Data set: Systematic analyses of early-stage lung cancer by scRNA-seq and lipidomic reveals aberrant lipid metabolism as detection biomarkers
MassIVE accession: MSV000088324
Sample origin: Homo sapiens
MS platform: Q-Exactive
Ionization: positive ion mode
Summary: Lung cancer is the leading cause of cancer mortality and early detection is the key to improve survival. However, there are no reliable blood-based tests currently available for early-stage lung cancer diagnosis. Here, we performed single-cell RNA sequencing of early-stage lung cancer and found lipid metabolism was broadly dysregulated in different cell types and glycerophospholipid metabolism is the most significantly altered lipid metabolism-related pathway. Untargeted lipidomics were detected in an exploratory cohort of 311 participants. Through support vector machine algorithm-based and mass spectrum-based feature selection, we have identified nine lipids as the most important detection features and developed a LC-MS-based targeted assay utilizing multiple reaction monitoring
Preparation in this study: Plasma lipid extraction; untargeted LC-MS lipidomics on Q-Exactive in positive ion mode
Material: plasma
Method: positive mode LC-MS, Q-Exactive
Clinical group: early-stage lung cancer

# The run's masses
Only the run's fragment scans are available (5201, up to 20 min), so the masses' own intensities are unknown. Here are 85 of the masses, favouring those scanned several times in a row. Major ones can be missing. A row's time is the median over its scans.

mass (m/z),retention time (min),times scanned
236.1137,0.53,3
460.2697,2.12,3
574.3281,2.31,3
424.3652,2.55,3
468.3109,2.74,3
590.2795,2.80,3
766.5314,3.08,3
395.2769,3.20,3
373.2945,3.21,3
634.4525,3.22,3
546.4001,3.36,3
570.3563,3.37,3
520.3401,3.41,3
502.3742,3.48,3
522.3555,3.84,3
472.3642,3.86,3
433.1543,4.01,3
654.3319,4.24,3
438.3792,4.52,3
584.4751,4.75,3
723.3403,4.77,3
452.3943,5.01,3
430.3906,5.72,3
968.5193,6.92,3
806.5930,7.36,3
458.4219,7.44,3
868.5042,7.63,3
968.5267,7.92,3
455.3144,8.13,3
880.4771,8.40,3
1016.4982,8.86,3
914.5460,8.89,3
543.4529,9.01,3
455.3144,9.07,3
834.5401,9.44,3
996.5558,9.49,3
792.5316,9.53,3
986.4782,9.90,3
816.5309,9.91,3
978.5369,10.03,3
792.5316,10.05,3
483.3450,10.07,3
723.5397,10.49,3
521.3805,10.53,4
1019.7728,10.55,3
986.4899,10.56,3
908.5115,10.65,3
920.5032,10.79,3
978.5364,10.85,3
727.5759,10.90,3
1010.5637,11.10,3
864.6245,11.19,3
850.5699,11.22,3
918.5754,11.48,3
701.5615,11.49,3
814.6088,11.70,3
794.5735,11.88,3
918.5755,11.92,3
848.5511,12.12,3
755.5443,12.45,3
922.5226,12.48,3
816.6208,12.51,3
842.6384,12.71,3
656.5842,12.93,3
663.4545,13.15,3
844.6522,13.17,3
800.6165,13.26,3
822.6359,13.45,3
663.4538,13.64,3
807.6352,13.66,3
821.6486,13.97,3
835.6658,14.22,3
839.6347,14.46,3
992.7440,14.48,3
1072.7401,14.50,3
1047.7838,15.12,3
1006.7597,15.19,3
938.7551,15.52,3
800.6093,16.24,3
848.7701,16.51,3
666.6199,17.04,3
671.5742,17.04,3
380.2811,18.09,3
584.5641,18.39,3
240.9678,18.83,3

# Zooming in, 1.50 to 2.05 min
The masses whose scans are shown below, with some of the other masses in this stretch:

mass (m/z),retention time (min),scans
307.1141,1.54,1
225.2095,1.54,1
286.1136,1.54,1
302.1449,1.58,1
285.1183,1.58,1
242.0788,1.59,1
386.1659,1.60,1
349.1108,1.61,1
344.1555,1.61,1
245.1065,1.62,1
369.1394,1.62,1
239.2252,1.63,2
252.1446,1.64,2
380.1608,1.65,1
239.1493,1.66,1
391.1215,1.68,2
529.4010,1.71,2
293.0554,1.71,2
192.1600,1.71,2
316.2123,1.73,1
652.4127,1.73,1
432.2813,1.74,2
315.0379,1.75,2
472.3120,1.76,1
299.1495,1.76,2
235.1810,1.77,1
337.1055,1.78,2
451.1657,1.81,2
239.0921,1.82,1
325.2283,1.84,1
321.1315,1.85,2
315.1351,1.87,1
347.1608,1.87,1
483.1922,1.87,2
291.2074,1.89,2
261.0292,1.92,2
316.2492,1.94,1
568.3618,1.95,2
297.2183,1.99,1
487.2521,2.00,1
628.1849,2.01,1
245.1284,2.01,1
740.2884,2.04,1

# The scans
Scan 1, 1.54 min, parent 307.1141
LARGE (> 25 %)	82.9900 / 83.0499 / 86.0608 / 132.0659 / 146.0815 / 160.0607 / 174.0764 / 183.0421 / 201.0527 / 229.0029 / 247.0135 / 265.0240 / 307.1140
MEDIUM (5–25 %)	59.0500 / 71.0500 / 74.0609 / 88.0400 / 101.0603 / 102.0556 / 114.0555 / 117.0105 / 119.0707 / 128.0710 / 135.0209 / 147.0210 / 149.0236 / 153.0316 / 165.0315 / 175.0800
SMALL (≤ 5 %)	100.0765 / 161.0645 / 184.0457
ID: Likely formula C11H18N2O8 ([M+H]+, ion C11H19N2O8+). Estimated probability 0.95.
Peaks: m/z 59.0500 C3H7O+ | m/z 71.0500 C4H7O+ | m/z 74.0609 C3H8NO+ | m/z 83.0499 C5H7O+ | m/z 86.0608 C4H8NO+ | m/z 88.0400 C3H6NO2+ | m/z 100.0765 C5H10NO+ | m/z 101.0603 C5H9O2+ | m/z 102.0556 C4H8NO2+ | m/z 114.0555 C5H8NO2+ | m/z 119.0707 C5H11O3+ | m/z 128.0710 C6H10NO2+ | m/z 132.0659 C5H10NO3+ | m/z 146.0815 C6H12NO3+ | m/z 149.0236 C8H5O3+ | m/z 153.0316 C6H5N2O3+ | m/z 160.0607 C6H10NO4+ | m/z 165.0315 C7H5N2O3+ | m/z 174.0764 C7H12NO4+ | m/z 201.0527 C7H9N2O5+ | m/z 307.1140 precursor
Chance of each structure for C11H18N2O8 [M+H]+: CC(C(=O)O)N(CCN(CC(=O)O)CC(=O)O)CC(=O)O 0.35 | CC(CN(CC(=O)O)CC(=O)O)N(CC(=O)O)CC(=O)O 0.09 | O=C(O)CN(CCCN(CC(=O)O)CC(=O)O)CC(=O)O 0.05 | not listed 0.51

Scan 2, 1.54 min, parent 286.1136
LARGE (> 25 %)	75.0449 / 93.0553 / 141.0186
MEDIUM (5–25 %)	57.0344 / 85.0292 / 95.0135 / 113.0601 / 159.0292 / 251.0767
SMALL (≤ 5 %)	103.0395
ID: Likely formula C9H16O9 ([M+NH4]+, ion C9H20NO9+). Estimated probability 0.99.
Peaks: m/z 57.0344 C3H5O+ | m/z 75.0449 C3H7O2+ | m/z 85.0292 C4H5O2+ | m/z 93.0553 C3H9O3+ | m/z 95.0135 C5H3O2+ | m/z 103.0395 C4H7O3+ | m/z 113.0601 C6H9O2+ | m/z 141.0186 C6H5O4+ | m/z 159.0292 C6H7O5+ | m/z 251.0767 C9H15O8+ (H2O + NH3 lost)

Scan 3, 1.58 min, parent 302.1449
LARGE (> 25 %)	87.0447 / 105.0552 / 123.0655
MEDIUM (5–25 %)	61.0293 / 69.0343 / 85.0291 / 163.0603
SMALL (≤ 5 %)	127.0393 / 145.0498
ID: Likely formula C10H20O9 ([M+NH4]+, ion C10H24NO9+). Estimated probability 0.99.
Peaks: m/z 61.0293 C2H5O2+ | m/z 69.0343 C4H5O+ | m/z 85.0291 C4H5O2+ | m/z 87.0447 C4H7O2+ | m/z 105.0552 C4H9O3+ | m/z 123.0655 C4H11O4+ | m/z 127.0393 C6H7O3+ | m/z 145.0498 C6H9O4+ | m/z 163.0603 C6H11O5+
Chance of each structure for C10H20O9 [M+NH4]+: OCC(O)C(CO)OC1OC(CO)C(O)C(O)C1O 0.10 | 1-o-beta-d-mannopyranosyl-d-erythritol, OCC(O)C(O)COC1OC(CO)C(O)C(O)C1O 0.09 | OCC(O)C(O)COC1(CO)OC(CO)C(O)C1O 0.06 | not listed 0.75

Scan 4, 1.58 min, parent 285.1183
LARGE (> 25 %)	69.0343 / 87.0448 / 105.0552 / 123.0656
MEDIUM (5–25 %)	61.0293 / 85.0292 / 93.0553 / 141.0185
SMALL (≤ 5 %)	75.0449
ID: Comes out with scan 3, and together they fit one molecule, C10H20O9, as [M+NH4]+ there and [M+H]+ here. So this ion is probably C10H21O9+.
Peaks: m/z 61.0293 C2H5O2+ | m/z 69.0343 C4H5O+ | m/z 75.0449 C3H7O2+ | m/z 85.0292 C4H5O2+ | m/z 87.0448 C4H7O2+ | m/z 93.0553 C3H9O3+ | m/z 105.0552 C4H9O3+ | m/z 123.0656 C4H11O4+ | m/z 141.0185 C6H5O4+
Chance of each structure for C10H20O9 [M+H]+: 1-o-beta-d-mannopyranosyl-d-erythritol, OCC(O)C(O)COC1OC(CO)C(O)C(O)C1O 0.18 | OCC(O)C(CO)OC1OC(CO)C(O)C(O)C1O 0.07 | OCC1OC(OCC(O)(CO)CO)C(O)C(O)C1O 0.05 | not listed 0.70

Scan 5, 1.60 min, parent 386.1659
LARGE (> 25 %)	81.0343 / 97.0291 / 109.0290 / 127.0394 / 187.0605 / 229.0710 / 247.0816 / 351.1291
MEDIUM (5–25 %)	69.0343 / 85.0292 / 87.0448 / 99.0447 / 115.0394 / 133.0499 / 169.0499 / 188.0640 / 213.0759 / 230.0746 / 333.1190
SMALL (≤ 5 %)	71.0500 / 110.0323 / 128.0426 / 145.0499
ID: Likely formula C14H24O11 ([M+NH4]+, ion C14H28NO11+). Estimated probability 0.99.
Peaks: m/z 69.0343 C4H5O+ | m/z 71.0500 C4H7O+ | m/z 81.0343 C5H5O+ | m/z 85.0292 C4H5O2+ | m/z 87.0448 C4H7O2+ | m/z 97.0291 C5H5O2+ | m/z 99.0447 C5H7O2+ | m/z 109.0290 C6H5O2+ | m/z 115.0394 C5H7O3+ | m/z 127.0394 C6H7O3+ | m/z 133.0499 C5H9O4+ | m/z 145.0499 C6H9O4+ | m/z 169.0499 C8H9O4+ | m/z 187.0605 C8H11O5+ | m/z 333.1190 C14H21O9+ (2 H2O + NH3 lost) | m/z 351.1291 C14H23O10+ (H2O + NH3 lost)
Chance of each structure for C14H24O11 [M+NH4]+: CC(=O)OCC1OC(OCC(O)C(O)CO)C(O)C(O)C1OC(C)=O 0.14 | not listed 0.86

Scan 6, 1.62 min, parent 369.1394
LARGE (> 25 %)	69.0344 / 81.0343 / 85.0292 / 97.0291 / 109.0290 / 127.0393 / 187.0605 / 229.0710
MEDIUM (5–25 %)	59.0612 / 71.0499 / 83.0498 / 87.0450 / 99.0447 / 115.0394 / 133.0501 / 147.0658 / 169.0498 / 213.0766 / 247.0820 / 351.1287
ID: Comes out with scan 5, and together they fit one molecule, C14H24O11, as [M+NH4]+ there and [M+H]+ here. So this ion is probably C14H25O11+.
Peaks: m/z 69.0344 C4H5O+ | m/z 71.0499 C4H7O+ | m/z 81.0343 C5H5O+ | m/z 83.0498 C5H7O+ | m/z 85.0292 C4H5O2+ | m/z 87.0450 C4H7O2+ | m/z 97.0291 C5H5O2+ | m/z 99.0447 C5H7O2+ | m/z 109.0290 C6H5O2+ | m/z 115.0394 C5H7O3+ | m/z 127.0393 C6H7O3+ | m/z 133.0501 C5H9O4+ | m/z 147.0658 C6H11O4+ | m/z 169.0498 C8H9O4+ | m/z 187.0605 C8H11O5+ | m/z 247.0820 C10H15O7+ | m/z 351.1287 C14H23O10+ (H2O lost)

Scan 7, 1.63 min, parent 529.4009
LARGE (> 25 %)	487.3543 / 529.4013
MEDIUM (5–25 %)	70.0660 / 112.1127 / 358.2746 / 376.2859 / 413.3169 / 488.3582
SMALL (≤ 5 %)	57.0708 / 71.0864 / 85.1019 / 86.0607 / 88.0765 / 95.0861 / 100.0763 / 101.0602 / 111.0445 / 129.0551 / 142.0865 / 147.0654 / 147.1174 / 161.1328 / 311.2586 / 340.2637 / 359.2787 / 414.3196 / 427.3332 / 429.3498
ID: C32H53N2O4, [M]+: Rocuronium or an isomer (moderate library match). C12(C)CC(N3CCOCC3)C(O)CC1CCC1C2CCC2(C)C1CC([N+]1(CC=C)CCCC1)C2OC(C)=O.
Peaks: m/z 70.0660 C4H8N+ | m/z 86.0607 C4H8NO+ | m/z 88.0765 C4H10NO+ | m/z 100.0763 C5H10NO+ | m/z 112.1127 C7H14N+ | m/z 142.0865 C7H12NO2+ | m/z 147.1174 C11H15+ | m/z 161.1328 C12H17+ | m/z 340.2637 C23H34NO+ | m/z 358.2746 C23H36NO2+ | m/z 376.2859 C23H38NO3+ | m/z 413.3169 C26H41N2O2+ | m/z 487.3543 C29H47N2O4+ (C3H6 lost) | m/z 529.4013 precursor

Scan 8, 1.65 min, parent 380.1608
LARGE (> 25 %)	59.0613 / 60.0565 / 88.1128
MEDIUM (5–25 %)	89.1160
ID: Tentative composition C18H23FN3O5+. Another ion of the same compound would help confirm this. Estimated probability 0.86.
Peaks: m/z 59.0613 C2H7N2+ | m/z 88.1128 C5H14N+

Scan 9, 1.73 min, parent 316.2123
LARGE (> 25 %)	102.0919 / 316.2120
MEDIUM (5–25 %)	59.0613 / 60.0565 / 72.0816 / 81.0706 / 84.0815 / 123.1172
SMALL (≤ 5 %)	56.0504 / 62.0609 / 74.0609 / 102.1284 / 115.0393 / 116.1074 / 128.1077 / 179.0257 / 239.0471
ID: Likely formula C16H29NO5 ([M+H]+, ion C16H30NO5+). Estimated probability 0.91.
Peaks: m/z 56.0504 C3H6N+ | m/z 72.0816 C4H10N+ | m/z 74.0609 C3H8NO+ | m/z 81.0706 C6H9+ | m/z 84.0815 C5H10N+ | m/z 102.0919 C5H12NO+ | m/z 102.1284 C6H16N+ | m/z 115.0393 C5H7O3+ | m/z 116.1074 C6H14NO+ | m/z 123.1172 C9H15+ | m/z 128.1077 C7H14NO+ | m/z 316.2120 precursor
Chance of each structure for C16H29NO5 [M+H]+: COC(=O)CCC(=O)OCCN1C(C)(C)CC(O)CC1(C)C 0.10 | CC1(C)CC(OC(=O)CCCC(=O)O)CC(C)(C)N1CCO (in silico) 0.04 | COC(=O)CCC(=O)OC1CC(C)(C)N(CCO)C(C)(C)C1 (in silico) 0.04 | not listed 0.82

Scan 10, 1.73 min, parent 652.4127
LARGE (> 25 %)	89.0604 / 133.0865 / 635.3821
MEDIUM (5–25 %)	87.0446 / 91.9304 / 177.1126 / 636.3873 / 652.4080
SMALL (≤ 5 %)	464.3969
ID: [M+NH4]+ of C28H58O15, probably HO-PEG14-OH, OCCOCCOCCOCCOCCOCCOCCOCCOCCOCCOCCOCCOCCOCCO. Estimated probability 0.83. Likely class: Organooxygen compounds.
Peaks: m/z 87.0446 C4H7O2+ | m/z 89.0604 C4H9O2+ (*CCOCCO) | m/z 133.0865 C6H13O3+ (*CCOCCOCCO) | m/z 177.1126 C8H17O4+ (*CCOCCOCCOCCO) | m/z 464.3969 C25H54NO6+ | m/z 652.4080 precursor
Chance of each structure for C28H58O15 [M+NH4]+: HO-PEG14-OH, OCCOCCOCCOCCOCCOCCOCCOCCOCCOCCOCCOCCOCCOCCO 0.83 | not listed 0.17

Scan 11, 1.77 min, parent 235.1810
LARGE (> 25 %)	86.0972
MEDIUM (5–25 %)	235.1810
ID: Likely formula C14H22N2O ([M+H]+, ion C14H23N2O+). Estimated probability 0.98. Likely class: Benzene and substituted derivatives.
Peaks: m/z 86.0972 C5H12N+ | m/z 235.1810 precursor

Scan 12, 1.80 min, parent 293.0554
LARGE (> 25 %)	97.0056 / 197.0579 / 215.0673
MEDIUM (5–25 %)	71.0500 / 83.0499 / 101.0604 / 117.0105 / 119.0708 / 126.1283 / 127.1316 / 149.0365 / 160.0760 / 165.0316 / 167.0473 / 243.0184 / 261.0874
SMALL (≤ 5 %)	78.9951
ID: Likely formula C7H18O8P2 ([M+H]+, ion C7H19O8P2+). Estimated probability 0.96. Likely class: Organic phosphonic acids and derivatives.
Peaks: m/z 71.0500 C4H7O+ | m/z 83.0499 C5H7O+ | m/z 97.0056 CH6O3P+ | m/z 101.0604 C5H9O2+ | m/z 119.0708 C5H11O3+ | m/z 149.0365 C5H10O3P+ | m/z 165.0316 C5H10O4P+ | m/z 167.0473 C5H12O4P+ | m/z 197.0579 C6H14O5P+ (CH5O3P lost) | m/z 243.0184 C6H13O6P2+
Chance of each structure for C7H18O8P2 [M+H]+: CP(=O)(O)OCC(CO)(CO)COP(C)(=O)O 0.46 | not listed 0.54

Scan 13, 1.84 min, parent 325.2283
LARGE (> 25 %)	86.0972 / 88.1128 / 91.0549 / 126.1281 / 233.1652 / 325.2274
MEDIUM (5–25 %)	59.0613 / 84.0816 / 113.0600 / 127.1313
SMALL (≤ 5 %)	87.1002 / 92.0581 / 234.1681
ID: [M]+ of C21H29N2O. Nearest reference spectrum Denatonium, CC[N+](CC)(CC(=O)Nc1c(C)cccc1C)Cc1ccccc1; the fit is partial, so an isomer is as likely.
Peaks: m/z 84.0816 C5H10N+ | m/z 86.0972 C5H12N+ | m/z 91.0549 C7H7+ | m/z 233.1652 C14H21N2O+ (C7H8 lost) | m/z 325.2274 precursor

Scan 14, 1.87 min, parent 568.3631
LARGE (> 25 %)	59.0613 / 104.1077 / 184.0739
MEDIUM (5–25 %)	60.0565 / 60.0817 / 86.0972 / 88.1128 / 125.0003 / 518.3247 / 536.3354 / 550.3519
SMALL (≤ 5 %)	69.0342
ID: Likely formula C27H54NO9P ([M+H]+, ion C27H55NO9P+). Estimated probability 0.99.
Peaks: m/z 60.0817 C3H10N+ | m/z 69.0342 C4H5O+ | m/z 86.0972 C5H12N+ | m/z 88.1128 C5H14N+ | m/z 104.1077 C5H14NO+ | m/z 125.0003 C2H6O4P+ | m/z 184.0739 C5H15NO4P+ | m/z 518.3247 C26H49NO7P+ | m/z 536.3354 C26H51NO8P+ (CH4O lost) | m/z 550.3519 C27H53NO8P+ (H2O lost)
Chance of each structure for C27H54NO9P [M+H]+: COC(=O)CCCCCCCCCCCCCCCCC(=O)OCC(O)COP(=O)([O-])OCC[N+](C)(C)C (in silico) 0.14 | not listed 0.86

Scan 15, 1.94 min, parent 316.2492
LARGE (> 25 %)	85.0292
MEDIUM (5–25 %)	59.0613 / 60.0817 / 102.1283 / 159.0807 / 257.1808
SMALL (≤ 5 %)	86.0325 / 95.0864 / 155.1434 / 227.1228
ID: Level 3: C17H33NO4 | [M+H]+ | CAR 10:0 or isomer. The spectrum gives chain length, not branching or attachment site.
Peaks: m/z 60.0817 C3H10N+ | m/z 85.0292 C4H5O2+ | m/z 95.0864 C7H11+ | m/z 155.1434 C10H19O+

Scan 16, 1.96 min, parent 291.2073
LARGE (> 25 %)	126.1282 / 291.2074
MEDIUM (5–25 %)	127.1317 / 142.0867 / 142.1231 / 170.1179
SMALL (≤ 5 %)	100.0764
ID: Likely formula C17H26N2O2 ([M+H]+, ion C17H27N2O2+). Estimated probability 0.95.
Peaks: m/z 100.0764 C5H10NO+ | m/z 126.1282 C8H16N+ | m/z 142.0867 C7H12NO2+ | m/z 142.1231 C8H16NO+ | m/z 170.1179 C9H16NO2+ | m/z 291.2074 precursor

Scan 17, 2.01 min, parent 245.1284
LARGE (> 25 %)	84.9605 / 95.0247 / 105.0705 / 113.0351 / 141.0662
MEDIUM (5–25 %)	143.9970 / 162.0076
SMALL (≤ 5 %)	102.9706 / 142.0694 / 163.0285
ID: [M+H]+ of C14H16N2O2, probably Etomidate, CCOC(=O)c1cncn1C(C)c1ccccc1. Estimated probability 0.89.
Peaks: m/z 95.0247 C4H3N2O+ | m/z 105.0705 C8H9+ (*C(C)c1ccccc1) | m/z 113.0351 C4H5N2O2+ | m/z 141.0662 C6H9N2O2+ (*n1cncc1C(=O)OCC)
Chance of each structure for C14H16N2O2 [M+H]+: Etomidate, CCOC(=O)c1cncn1C(C)c1ccccc1 0.89 | not listed 0.11

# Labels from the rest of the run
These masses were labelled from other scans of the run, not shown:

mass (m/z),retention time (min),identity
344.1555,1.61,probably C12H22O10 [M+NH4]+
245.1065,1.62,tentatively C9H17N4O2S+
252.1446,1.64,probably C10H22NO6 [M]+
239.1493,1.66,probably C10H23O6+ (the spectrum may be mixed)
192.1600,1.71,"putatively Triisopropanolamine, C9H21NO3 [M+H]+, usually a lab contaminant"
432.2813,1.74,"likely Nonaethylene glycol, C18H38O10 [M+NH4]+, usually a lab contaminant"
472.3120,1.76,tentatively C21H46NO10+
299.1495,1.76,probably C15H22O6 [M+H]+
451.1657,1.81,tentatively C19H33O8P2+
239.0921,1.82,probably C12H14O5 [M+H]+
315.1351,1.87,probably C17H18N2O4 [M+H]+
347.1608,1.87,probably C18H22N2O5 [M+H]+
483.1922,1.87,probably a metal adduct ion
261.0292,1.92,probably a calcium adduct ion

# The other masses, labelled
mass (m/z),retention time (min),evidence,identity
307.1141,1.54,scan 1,probably C11H18N2O8 [M+H]+
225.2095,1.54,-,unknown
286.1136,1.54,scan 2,probably C9H16O9 [M+NH4]+
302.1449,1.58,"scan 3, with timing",probably [M+NH4]+ of the molecule that gives 285.1183 (C10H20O9)
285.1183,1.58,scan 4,probably C10H20O9 [M+H]+
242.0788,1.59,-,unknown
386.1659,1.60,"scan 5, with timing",probably [M+NH4]+ of the molecule that gives 369.1394 (C14H24O11)
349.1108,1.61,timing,probably [M+Na]+ of the molecule that gives 344.1555 (C12H22O10)
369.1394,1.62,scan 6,probably C14H24O11 [M+H]+
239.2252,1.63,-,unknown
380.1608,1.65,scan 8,tentatively C18H23FN3O5+
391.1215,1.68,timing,probably [M+Na]+ of the molecule that gives 369.1394 (C14H24O11)
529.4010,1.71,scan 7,"tentatively Rocuronium or an isomer, C32H53N2O4 [M]+"
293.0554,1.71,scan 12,probably C7H18O8P2 [M+H]+
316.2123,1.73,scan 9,probably C16H29NO5 [M+H]+
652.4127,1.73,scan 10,"likely HO-PEG14-OH, C28H58O15 [M+NH4]+, usually a lab contaminant"
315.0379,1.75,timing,probably [M+Na]+ of the molecule that gives 293.0554 (C7H18O8P2)
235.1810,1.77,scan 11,probably C14H22N2O [M+H]+
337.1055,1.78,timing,probably [M+K]+ of the molecule that gives 299.1495 (C15H22O6)
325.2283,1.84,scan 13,"tentatively Denatonium or an isomer, C21H29N2O [M]+, usually a lab contaminant"
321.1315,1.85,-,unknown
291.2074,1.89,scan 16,probably C17H26N2O2 [M+H]+
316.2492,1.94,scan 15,"tentatively CAR 10:0 or an isomer, C17H33NO4 [M+H]+"
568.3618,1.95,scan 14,probably C27H54NO9P [M+H]+
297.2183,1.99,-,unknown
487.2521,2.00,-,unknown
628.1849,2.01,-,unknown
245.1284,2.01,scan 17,"likely Etomidate, C14H16N2O2 [M+H]+"
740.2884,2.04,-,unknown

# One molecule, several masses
- At 1.58 min, 2 masses probably come from one molecule, C10H20O9: 285.1183 [M+H]+ and 302.1449 [M+NH4]+.
- At 1.61 min, 2 masses probably come from one molecule, C12H22O10: 344.1555 [M+NH4]+ and 349.1108 [M+Na]+.
- At 1.62 min, 3 masses probably come from one molecule, C14H24O11: 369.1394 [M+H]+, 391.1215 [M+Na]+ and 386.1659 [M+NH4]+.
- At 1.71 min, 2 masses probably come from one molecule, C7H18O8P2: 293.0554 [M+H]+ and 315.0379 [M+Na]+.
- At 1.76 min, 2 masses probably come from one molecule, C15H22O6: 299.1495 [M+H]+ and 337.1055 [M+K]+.